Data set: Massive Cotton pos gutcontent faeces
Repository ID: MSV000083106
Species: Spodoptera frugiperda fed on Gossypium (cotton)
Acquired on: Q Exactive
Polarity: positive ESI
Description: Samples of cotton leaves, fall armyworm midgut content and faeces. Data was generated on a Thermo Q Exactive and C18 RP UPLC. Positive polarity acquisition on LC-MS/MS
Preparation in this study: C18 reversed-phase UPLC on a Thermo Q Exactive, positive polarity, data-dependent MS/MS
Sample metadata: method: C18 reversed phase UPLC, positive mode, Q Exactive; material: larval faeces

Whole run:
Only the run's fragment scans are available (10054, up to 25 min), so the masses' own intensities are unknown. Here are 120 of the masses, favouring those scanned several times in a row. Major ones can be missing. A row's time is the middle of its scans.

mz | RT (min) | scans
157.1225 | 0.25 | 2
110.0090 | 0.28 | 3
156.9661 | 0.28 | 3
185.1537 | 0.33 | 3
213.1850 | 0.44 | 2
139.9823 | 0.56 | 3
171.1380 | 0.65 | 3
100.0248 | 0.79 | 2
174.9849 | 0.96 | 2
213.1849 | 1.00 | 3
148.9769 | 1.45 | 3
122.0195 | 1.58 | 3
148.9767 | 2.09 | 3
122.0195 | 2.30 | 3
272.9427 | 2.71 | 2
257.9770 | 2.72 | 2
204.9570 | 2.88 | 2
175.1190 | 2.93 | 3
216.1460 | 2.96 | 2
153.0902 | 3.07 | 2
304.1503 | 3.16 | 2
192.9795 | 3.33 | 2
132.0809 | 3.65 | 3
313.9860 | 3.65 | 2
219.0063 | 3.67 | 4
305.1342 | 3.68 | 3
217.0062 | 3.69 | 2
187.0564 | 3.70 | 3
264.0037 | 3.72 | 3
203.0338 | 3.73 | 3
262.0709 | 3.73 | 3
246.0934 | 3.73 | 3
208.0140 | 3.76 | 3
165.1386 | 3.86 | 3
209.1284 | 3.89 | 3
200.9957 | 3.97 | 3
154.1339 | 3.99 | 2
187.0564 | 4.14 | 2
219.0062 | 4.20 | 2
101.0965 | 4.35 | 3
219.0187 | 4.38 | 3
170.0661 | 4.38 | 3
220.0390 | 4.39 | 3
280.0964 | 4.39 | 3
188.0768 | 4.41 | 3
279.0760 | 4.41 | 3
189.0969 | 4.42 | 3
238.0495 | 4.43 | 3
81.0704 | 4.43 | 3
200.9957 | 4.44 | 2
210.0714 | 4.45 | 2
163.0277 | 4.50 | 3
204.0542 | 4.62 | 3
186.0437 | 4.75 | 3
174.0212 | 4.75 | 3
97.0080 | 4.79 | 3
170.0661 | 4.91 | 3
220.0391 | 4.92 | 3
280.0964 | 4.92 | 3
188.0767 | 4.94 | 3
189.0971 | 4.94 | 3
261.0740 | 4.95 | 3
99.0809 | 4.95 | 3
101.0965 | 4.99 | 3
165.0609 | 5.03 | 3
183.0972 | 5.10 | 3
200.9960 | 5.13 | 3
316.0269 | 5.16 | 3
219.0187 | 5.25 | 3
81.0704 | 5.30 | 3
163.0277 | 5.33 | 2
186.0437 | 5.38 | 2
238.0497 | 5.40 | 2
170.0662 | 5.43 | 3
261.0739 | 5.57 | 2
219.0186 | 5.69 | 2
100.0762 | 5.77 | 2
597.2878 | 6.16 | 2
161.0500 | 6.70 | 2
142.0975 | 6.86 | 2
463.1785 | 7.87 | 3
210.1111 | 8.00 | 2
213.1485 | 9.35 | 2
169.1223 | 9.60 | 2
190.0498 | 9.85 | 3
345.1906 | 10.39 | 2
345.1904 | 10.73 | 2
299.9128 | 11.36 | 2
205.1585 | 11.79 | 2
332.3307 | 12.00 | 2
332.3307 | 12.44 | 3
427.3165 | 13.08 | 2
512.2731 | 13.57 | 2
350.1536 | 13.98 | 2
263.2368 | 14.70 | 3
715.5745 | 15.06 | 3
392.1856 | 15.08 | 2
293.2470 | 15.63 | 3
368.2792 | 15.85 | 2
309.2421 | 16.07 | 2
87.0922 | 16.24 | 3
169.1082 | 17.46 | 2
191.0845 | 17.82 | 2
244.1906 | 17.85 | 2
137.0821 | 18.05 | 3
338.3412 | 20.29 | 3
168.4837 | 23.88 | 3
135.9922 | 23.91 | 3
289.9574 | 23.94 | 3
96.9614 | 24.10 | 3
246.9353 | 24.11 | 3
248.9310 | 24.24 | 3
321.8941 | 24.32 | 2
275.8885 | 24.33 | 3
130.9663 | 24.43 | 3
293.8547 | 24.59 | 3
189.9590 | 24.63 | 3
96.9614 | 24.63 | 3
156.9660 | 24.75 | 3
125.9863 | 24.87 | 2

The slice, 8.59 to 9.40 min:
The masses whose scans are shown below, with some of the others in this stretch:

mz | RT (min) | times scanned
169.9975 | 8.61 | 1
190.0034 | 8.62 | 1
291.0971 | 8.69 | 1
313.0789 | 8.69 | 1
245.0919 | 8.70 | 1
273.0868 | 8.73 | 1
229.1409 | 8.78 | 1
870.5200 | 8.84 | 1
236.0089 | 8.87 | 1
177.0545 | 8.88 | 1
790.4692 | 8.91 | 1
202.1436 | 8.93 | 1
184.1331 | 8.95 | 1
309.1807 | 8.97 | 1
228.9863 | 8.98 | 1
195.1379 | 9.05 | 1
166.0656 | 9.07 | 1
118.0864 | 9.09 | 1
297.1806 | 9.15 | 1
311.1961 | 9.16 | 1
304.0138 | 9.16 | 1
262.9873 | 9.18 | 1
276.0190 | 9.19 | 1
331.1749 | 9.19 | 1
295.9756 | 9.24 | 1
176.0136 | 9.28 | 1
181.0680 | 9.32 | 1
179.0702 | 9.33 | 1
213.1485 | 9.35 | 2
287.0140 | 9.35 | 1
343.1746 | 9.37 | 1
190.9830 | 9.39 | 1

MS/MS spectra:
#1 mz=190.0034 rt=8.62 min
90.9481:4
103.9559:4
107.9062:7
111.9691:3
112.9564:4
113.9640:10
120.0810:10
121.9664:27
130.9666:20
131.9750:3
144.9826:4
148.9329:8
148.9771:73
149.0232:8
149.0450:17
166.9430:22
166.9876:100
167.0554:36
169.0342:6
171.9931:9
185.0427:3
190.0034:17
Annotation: Likely inorganic or metal-containing ion.

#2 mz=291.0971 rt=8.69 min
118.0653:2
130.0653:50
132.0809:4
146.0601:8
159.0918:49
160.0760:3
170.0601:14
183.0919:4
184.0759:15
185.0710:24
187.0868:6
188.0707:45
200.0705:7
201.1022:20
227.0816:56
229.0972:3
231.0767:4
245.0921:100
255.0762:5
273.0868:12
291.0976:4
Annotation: [M+H]+ of C14H14N2O5; best candidate, uncertain: Malonyltryptophan, O=C(O)CC(=O)NC(Cc1c[nH]c2ccccc12)C(=O)O. Class: Carboxylic acids and derivatives.
Peak assignments: 130.0653: C9H8N+ | 132.0809: C9H10N+ | 146.0601: C9H8NO+ | 159.0918: C10H11N2+ | 170.0601: C11H8NO+ | 184.0759: C12H10NO+ | 185.0710: C11H9N2O+ | 187.0868: C11H11N2O+ | 188.0707: C11H10NO2+ | 200.0705: C12H10NO2+ loss of C2H5NO3 | 201.1022: C12H13N2O+ loss of C2H2O4 | 227.0816: C13H11N2O2+ loss of CH2O2 + H2O | 245.0921: C13H13N2O3+ loss of CH2O2 | 255.0762: C14H11N2O3+ loss of 2 H2O | 291.0976: precursor
Possible structures for C14H14N2O5 [M+H]+ (probability): Malonyltryptophan, O=C(O)CC(=O)NC(Cc1c[nH]c2ccccc12)C(=O)O: 0.68 | not listed: 0.32

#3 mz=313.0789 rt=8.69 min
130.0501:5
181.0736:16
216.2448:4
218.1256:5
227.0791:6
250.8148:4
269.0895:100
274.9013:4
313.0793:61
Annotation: Appears at about the same time as scan 2, and the two masses fit one molecule, C14H14N2O5, as [M+H]+ there and [M+Na]+ here. [M+Na]+ of C14H14N2O5; best candidate, uncertain: Malonyltryptophan, O=C(O)CC(=O)NC(Cc1c[nH]c2ccccc12)C(=O)O.
Peak assignments: 130.0501: C5H8NO3+ | 181.0736: C10H10N2Na+ | 227.0791: C11H12N2NaO2+ loss of C3H2O3 | 269.0895: C13H14N2NaO3+ loss of CO2 | 313.0793: precursor
Possible structures for C14H14N2O5 [M+Na]+ (probability): Malonyltryptophan, O=C(O)CC(=O)NC(Cc1c[nH]c2ccccc12)C(=O)O: 0.61 | not listed: 0.39

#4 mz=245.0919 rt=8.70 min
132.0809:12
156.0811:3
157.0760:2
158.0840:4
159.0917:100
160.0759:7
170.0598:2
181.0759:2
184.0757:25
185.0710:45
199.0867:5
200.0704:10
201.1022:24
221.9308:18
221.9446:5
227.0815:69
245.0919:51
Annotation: Ion formula C13H13N2O3+; adduct and structure open.
Peak assignments: 132.0809: C9H10N+ | 159.0917: C10H11N2+ loss of C3H2O3 | 160.0759: C10H10NO+ loss of C3H3NO2 | 184.0757: C12H10NO+ loss of CH3NO2 | 185.0710: C11H9N2O+ loss of C2H4O2 | 199.0867: C12H11N2O+ loss of CH2O2 | 200.0704: C12H10NO2+ loss of CH3NO | 201.1022: C12H13N2O+ loss of CO2 | 227.0815: C13H11N2O2+ loss of H2O | 245.0919: precursor

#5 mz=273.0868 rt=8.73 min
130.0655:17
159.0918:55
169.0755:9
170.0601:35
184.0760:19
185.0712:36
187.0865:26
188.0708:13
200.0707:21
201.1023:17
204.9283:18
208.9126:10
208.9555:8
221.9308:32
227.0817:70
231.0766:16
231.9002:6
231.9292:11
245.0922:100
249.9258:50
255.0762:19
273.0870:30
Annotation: Appears at about the same time as scan 2, and the two masses fit one molecule, C14H14N2O5, as [M+H]+ there and [M+H-H2O]+ here. That would make the ion C14H13N2O4+.
Peak assignments: 130.0655: C9H8N+ | 159.0918: C10H11N2+ | 170.0601: C11H8NO+ | 184.0760: C12H10NO+ loss of C2H3NO3 | 185.0712: C11H9N2O+ loss of C3H4O3 | 187.0865: C11H11N2O+ loss of C3H2O3 | 188.0708: C11H10NO2+ loss of C3H3NO2 | 200.0707: C12H10NO2+ loss of C2H3NO2 | 201.1023: C12H13N2O+ loss of C2O3 | 227.0817: C13H11N2O2+ loss of CH2O2 | 231.0766: C12H11N2O3+ loss of C2H2O | 245.0922: C13H13N2O3+ loss of CO | 273.0870: precursor

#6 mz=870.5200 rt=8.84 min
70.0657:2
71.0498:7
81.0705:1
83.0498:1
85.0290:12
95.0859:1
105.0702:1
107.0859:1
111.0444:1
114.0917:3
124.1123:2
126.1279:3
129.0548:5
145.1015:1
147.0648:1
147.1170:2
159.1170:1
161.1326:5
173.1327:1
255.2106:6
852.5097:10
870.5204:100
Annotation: [M+H]+ of C45H75NO15; a weak lead is CC1CCC2(NC1)OC1CC3C4CCC5CC(OC6OC(CO)C(OC7OC(C)C(O)C(O)C7O)C(O)C6OC6OC(C)C(O)C(O)C6O)CCC5(C)C4CCC3(C)C1C2C or something close to it.
Peak assignments: 70.0657: C4H8N+ | 71.0498: C4H7O+ | 81.0705: C6H9+ | 83.0498: C5H7O+ | 85.0290: C4H5O2+ | 95.0859: C7H11+ | 105.0702: C8H9+ | 107.0859: C8H11+ | 111.0444: C6H7O2+ | 114.0917: C6H12NO+ | 124.1123: C8H14N+ | 126.1279: C8H16N+ | 129.0548: C6H9O3+ | 145.1015: C11H13+ | 147.0648: C6H11O4+ | 147.1170: C11H15+ | 159.1170: C12H15+ | 161.1326: C12H17+ | 173.1327: C13H17+ | 255.2106: C19H27+ | 870.5204: precursor
Possible structures for C45H75NO15 [M+H]+ (probability): CC1CCC2(NC1)OC1CC3C4CCC5CC(OC6OC(CO)C(OC7OC(C)C(O)C(O)C7O)C(O)C6OC6OC(C)C(O)C(O)C6O)CCC5(C)C4CCC3(C)C1C2C: 0.15 | CC1CCC2C(C)C3C(CC4C5CCC6CC(OC7OC(CO)C(O)C(OC8OC(CO)C(O)C(O)C8O)C7OC7OC(C)C(O)C(O)C7O)CCC6(C)C5CCC43C)N2C1: 0.03 | not listed: 0.82

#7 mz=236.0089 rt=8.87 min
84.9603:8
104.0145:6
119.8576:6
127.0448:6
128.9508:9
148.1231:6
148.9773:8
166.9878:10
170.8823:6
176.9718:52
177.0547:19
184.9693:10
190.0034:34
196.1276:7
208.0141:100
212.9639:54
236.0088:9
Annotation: Likely inorganic or metal-containing ion.

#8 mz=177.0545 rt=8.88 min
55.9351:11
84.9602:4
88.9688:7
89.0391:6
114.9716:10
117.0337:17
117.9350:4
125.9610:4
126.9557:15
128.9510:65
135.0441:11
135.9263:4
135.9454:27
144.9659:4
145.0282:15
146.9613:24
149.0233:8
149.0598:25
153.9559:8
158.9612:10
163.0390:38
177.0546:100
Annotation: [M+H-H2O]+ of C10H10O4; best candidate, uncertain: IsoFerulic acid, COc1ccc(C=CC(=O)O)cc1O.

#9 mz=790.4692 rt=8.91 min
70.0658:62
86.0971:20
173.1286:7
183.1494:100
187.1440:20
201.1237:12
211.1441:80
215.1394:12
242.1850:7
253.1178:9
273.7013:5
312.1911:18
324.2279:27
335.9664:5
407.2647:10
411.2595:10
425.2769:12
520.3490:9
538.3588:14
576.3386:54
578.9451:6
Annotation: Low-mass fragments fit 173.1286 C8H17N2O2+, 86.0971 C5H12N+, 70.0658 C4H8N+. Commonly read as 86.0971 (leucine or isoleucine immonium), 70.0658 (proline immonium), though other structures fit. No formula scored well. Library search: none.

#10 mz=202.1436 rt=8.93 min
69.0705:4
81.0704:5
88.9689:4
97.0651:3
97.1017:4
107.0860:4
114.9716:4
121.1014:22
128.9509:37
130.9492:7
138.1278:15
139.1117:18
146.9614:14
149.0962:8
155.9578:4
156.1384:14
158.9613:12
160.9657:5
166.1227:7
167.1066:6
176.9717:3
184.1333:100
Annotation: Ion C10H20NO3+, likely [M+H]+ of C10H19NO3; structure open.
Peak assignments: 81.0704: C6H9+ | 97.1017: C7H13+ | 121.1014: C9H13+ | 138.1278: C9H16N+ loss of CH2O2 + H2O | 139.1117: C9H15O+ loss of CH5NO2 | 149.0962: C10H13O+ loss of 2 H2O + NH3 | 156.1384: C9H18NO+ loss of CH2O2 | 166.1227: C10H16NO+ loss of 2 H2O | 167.1066: C10H15O2+ loss of H2O + NH3 | 184.1333: C10H18NO2+ loss of H2O
Possible structures for C10H19NO3 [M+H]+ (probability): 10-amino-10-oxodecanoic acid, NC(=O)CCCCCCCCC(=O)O: 0.46 | not listed: 0.54

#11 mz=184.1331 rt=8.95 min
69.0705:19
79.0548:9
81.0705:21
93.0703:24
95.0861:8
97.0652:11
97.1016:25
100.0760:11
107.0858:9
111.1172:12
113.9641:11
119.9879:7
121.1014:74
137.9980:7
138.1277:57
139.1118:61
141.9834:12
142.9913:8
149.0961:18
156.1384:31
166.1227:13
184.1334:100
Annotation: Appears at about the same time as scan 10, and the two masses fit one molecule, C10H19NO3, as [M+H]+ there and [M+H-H2O]+ here. So this ion is probably C10H18NO2+.
Peak assignments: 69.0705: C5H9+ | 79.0548: C6H7+ | 81.0705: C6H9+ | 93.0703: C7H9+ loss of C3H9NO2 | 95.0861: C7H11+ loss of C3H7NO2 | 97.0652: C6H9O+ loss of C4H9NO | 97.1016: C7H13+ loss of C3H5NO2 | 100.0760: C5H10NO+ loss of C5H8O | 107.0858: C8H11+ loss of C2H7NO2 | 111.1172: C8H15+ loss of C2H3NO2 | 121.1014: C9H13+ loss of CH5NO2 | 138.1277: C9H16N+ loss of CH2O2 | 139.1118: C9H15O+ loss of CH3NO | 149.0961: C10H13O+ loss of H2O + NH3 | 156.1384: C9H18NO+ loss of CO | 166.1227: C10H16NO+ loss of H2O | 184.1334: precursor

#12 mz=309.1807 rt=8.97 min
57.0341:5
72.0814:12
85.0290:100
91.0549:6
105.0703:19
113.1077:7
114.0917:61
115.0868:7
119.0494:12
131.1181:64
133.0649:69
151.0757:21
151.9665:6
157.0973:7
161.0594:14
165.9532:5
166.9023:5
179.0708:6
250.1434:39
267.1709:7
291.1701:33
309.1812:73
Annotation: Ion C16H25N2O4+, likely [M+H]+ of C16H24N2O4; structure open.
Peak assignments: 57.0341: C3H5O+ | 72.0814: C4H10N+ | 85.0290: C4H5O2+ | 91.0549: C7H7+ | 105.0703: C8H9+ | 113.1077: C6H13N2+ | 114.0917: C6H12NO+ | 115.0868: C5H11N2O+ | 119.0494: C8H7O+ | 131.1181: C6H15N2O+ | 133.0649: C9H9O+ | 151.0757: C9H11O2+ | 157.0973: C7H13N2O2+ | 161.0594: C10H9O2+ | 179.0708: C10H11O3+ | 267.1709: C14H23N2O3+ loss of C2H2O | 309.1812: precursor

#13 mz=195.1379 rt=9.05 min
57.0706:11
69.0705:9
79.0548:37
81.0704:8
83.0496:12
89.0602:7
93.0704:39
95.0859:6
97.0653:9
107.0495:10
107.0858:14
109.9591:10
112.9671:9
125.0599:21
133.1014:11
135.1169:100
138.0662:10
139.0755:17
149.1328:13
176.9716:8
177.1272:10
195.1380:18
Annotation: Ion formula C12H19O2+; adduct and structure open.
Peak assignments: 57.0706: C4H9+ | 69.0705: C5H9+ | 79.0548: C6H7+ | 81.0704: C6H9+ | 83.0496: C5H7O+ | 93.0704: C7H9+ | 95.0859: C7H11+ | 97.0653: C6H9O+ loss of C6H10O | 107.0495: C7H7O+ loss of C5H12O | 107.0858: C8H11+ loss of C4H8O2 | 125.0599: C7H9O2+ loss of C5H10 | 133.1014: C10H13+ loss of C2H6O2 | 135.1169: C10H15+ loss of C2H4O2 | 139.0755: C8H11O2+ loss of C4H8 | 149.1328: C11H17+ loss of CH2O2 | 177.1272: C12H17O+ loss of H2O | 195.1380: precursor

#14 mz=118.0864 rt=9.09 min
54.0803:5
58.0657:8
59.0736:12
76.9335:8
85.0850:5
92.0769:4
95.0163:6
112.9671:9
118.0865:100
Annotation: Best ion formula, uncertain: C5H12NO2+.

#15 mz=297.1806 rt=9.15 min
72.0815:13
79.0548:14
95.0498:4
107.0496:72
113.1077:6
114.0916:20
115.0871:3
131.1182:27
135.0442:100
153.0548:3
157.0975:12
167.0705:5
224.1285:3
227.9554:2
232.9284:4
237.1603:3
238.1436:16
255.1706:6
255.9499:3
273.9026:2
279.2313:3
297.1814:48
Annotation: Ion C15H25N2O4+, likely [M+H]+ of C15H24N2O4; structure open.
Peak assignments: 72.0815: C4H10N+ | 79.0548: C6H7+ | 107.0496: C7H7O+ | 113.1077: C6H13N2+ | 114.0916: C6H12NO+ | 131.1182: C6H15N2O+ | 135.0442: C8H7O2+ | 157.0975: C7H13N2O2+ | 167.0705: C9H11O3+ | 238.1436: C13H20NO3+ loss of C2H5NO | 255.1706: C13H23N2O3+ loss of C2H2O | 297.1814: precursor

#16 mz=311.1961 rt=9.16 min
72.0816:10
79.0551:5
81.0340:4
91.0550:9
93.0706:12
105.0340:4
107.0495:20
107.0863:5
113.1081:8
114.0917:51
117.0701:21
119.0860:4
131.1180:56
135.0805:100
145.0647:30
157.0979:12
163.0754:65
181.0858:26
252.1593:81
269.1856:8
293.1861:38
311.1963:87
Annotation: Ion C16H27N2O4+, likely [M+H]+ of C16H26N2O4; structure open.
Peak assignments: 72.0816: C4H10N+ | 79.0551: C6H7+ | 91.0550: C7H7+ | 93.0706: C7H9+ | 105.0340: C7H5O+ | 107.0495: C7H7O+ | 107.0863: C8H11+ | 113.1081: C6H13N2+ | 114.0917: C6H12NO+ | 117.0701: C9H9+ | 119.0860: C9H11+ | 131.1180: C6H15N2O+ | 135.0805: C9H11O+ | 145.0647: C10H9O+ | 157.0979: C7H13N2O2+ | 163.0754: C10H11O2+ | 181.0858: C10H13O3+ | 252.1593: C14H22NO3+ loss of C2H5NO | 293.1861: C16H25N2O3+ loss of H2O | 311.1963: precursor

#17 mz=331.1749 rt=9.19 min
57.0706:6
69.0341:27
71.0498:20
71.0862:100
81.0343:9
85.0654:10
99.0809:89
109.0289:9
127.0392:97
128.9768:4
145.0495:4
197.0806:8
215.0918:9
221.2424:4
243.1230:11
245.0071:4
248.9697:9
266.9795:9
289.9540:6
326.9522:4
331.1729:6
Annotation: Ion formula C16H27O7+; adduct and structure open.
Peak assignments: 57.0706: C4H9+ | 69.0341: C4H5O+ | 71.0498: C4H7O+ | 71.0862: C5H11+ | 81.0343: C5H5O+ | 85.0654: C5H9O+ | 99.0809: C6H11O+ | 109.0289: C6H5O2+ | 127.0392: C6H7O3+ | 145.0495: C6H9O4+ | 197.0806: C10H13O4+ | 215.0918: C10H15O5+ | 243.1230: C12H19O5+ loss of C4H8O2 | 331.1729: precursor

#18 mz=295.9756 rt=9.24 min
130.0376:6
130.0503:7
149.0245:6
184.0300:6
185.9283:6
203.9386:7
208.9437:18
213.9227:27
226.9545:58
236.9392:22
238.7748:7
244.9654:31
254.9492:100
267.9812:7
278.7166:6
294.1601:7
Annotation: Likely inorganic or metal-containing ion.

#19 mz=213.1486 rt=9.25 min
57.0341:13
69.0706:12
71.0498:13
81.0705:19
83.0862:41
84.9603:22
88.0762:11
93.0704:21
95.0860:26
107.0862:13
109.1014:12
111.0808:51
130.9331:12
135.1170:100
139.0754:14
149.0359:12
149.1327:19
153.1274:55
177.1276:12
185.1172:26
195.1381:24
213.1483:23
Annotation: Ion formula C12H21O3+; adduct and structure open.
Peak assignments: 57.0341: C3H5O+ | 69.0706: C5H9+ | 71.0498: C4H7O+ | 81.0705: C6H9+ | 83.0862: C6H11+ | 93.0704: C7H9+ | 95.0860: C7H11+ | 107.0862: C8H11+ | 109.1014: C8H13+ | 111.0808: C7H11O+ | 135.1170: C10H15+ loss of C2H6O3 | 139.0754: C8H11O2+ loss of C4H10O | 149.1327: C11H17+ loss of CH2O2 + H2O | 153.1274: C10H17O+ loss of C2H4O2 | 177.1276: C12H17O+ loss of 2 H2O | 185.1172: C10H17O3+ loss of C2H4 | 195.1381: C12H19O2+ loss of H2O | 213.1483: precursor
Possible structures for C12H20O3 [M+H]+ (probability): Dihydrojasmonic Acid, CCCCCC1C(=O)CCC1CC(=O)O: 0.15 | not listed: 0.85

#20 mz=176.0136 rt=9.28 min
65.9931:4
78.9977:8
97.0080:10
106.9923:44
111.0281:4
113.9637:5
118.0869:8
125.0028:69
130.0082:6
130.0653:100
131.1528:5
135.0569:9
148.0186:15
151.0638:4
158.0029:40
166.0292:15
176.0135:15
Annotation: Neutral losses: H2O to 158.0029, CO to 148.0186. No formula scored well. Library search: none.

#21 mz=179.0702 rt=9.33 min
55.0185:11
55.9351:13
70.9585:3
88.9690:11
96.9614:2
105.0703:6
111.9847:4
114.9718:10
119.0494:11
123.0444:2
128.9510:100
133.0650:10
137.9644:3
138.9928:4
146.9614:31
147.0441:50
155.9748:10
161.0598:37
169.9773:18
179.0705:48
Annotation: Ion formula C10H11O3+; adduct and structure open. Some main peaks are unassigned, so the spectrum may be mixed.

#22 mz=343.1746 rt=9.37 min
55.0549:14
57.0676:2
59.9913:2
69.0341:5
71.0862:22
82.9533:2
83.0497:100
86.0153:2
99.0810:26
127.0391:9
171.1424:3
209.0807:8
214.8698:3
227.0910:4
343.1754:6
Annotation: Best ion formula, uncertain: C17H27O7+.
Peak assignments: 55.0549: C4H7+ | 69.0341: C4H5O+ | 71.0862: C5H11+ | 83.0497: C5H7O+ | 99.0810: C6H11O+ | 127.0391: C6H7O3+ | 209.0807: C11H13O4+ | 343.1754: precursor

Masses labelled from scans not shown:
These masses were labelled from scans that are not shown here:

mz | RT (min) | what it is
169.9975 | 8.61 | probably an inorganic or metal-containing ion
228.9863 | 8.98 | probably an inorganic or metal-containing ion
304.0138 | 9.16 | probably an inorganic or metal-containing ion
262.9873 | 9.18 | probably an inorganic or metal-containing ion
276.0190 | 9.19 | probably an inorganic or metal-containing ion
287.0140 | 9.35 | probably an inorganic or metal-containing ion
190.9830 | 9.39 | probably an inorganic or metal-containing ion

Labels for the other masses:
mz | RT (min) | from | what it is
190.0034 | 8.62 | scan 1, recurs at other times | probably an inorganic or metal-containing ion (perhaps background, or a peak's tail)
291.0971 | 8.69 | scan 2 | tentatively Malonyltryptophan, C14H14N2O5 [M+H]+
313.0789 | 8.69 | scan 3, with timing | probably [M+Na]+ of the molecule that gives 291.0971 (tentatively Malonyltryptophan)
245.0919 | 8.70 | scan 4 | C13H13N2O3+
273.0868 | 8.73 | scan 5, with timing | probably [M+H-H2O]+ of the molecule that gives 291.0971 (tentatively Malonyltryptophan)
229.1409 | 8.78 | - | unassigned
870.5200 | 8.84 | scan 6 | tentatively CC1CCC2(NC1)OC1CC3C4CCC5CC(OC6OC(CO)C(OC7OC(C)C(O)C(O)C7O)C(O)C6OC6OC(C)C(O)C(O)C6O)CCC5(C)C4CCC3(C)C1C2C or an isomer, C45H75NO15 [M+H]+
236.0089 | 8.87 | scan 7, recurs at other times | probably an inorganic or metal-containing ion (perhaps background, or a peak's tail)
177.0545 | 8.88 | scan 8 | tentatively IsoFerulic acid, C10H10O4 [M+H-H2O]+
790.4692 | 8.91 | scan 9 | unassigned
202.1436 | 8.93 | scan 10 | probably C10H19NO3 [M+H]+
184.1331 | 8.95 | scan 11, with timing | probably [M+H-H2O]+ of the molecule that gives 202.1436 (C10H19NO3)
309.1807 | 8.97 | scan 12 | probably C16H24N2O4 [M+H]+
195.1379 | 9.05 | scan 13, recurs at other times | C12H19O2+ (perhaps background, or a peak's tail)
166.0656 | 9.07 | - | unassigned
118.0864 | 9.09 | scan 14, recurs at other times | tentatively C5H12NO2+ (perhaps background, or a peak's tail)
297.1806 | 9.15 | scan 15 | probably C15H24N2O4 [M+H]+
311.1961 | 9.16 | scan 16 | probably C16H26N2O4 [M+H]+
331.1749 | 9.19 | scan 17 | C16H27O7+
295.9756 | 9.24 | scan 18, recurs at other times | probably an inorganic or metal-containing ion (perhaps background, or a peak's tail)
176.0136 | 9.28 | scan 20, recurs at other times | unassigned (perhaps background, or a peak's tail)
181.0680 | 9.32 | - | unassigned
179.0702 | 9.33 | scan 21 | probably C10H11O3+ (the spectrum may be mixed)
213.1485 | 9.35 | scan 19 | C12H21O3+
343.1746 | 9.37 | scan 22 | tentatively C17H27O7+

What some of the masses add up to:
- At 8.69 min, 3 masses probably come from one molecule, tentatively Malonyltryptophan (C14H14N2O5): 291.0971 [M+H]+, 313.0789 [M+Na]+ and 273.0868 [M+H-H2O]+.
- At 8.93 min, 2 masses probably come from one molecule, C10H19NO3: 202.1436 [M+H]+ and 184.1331 [M+H-H2O]+.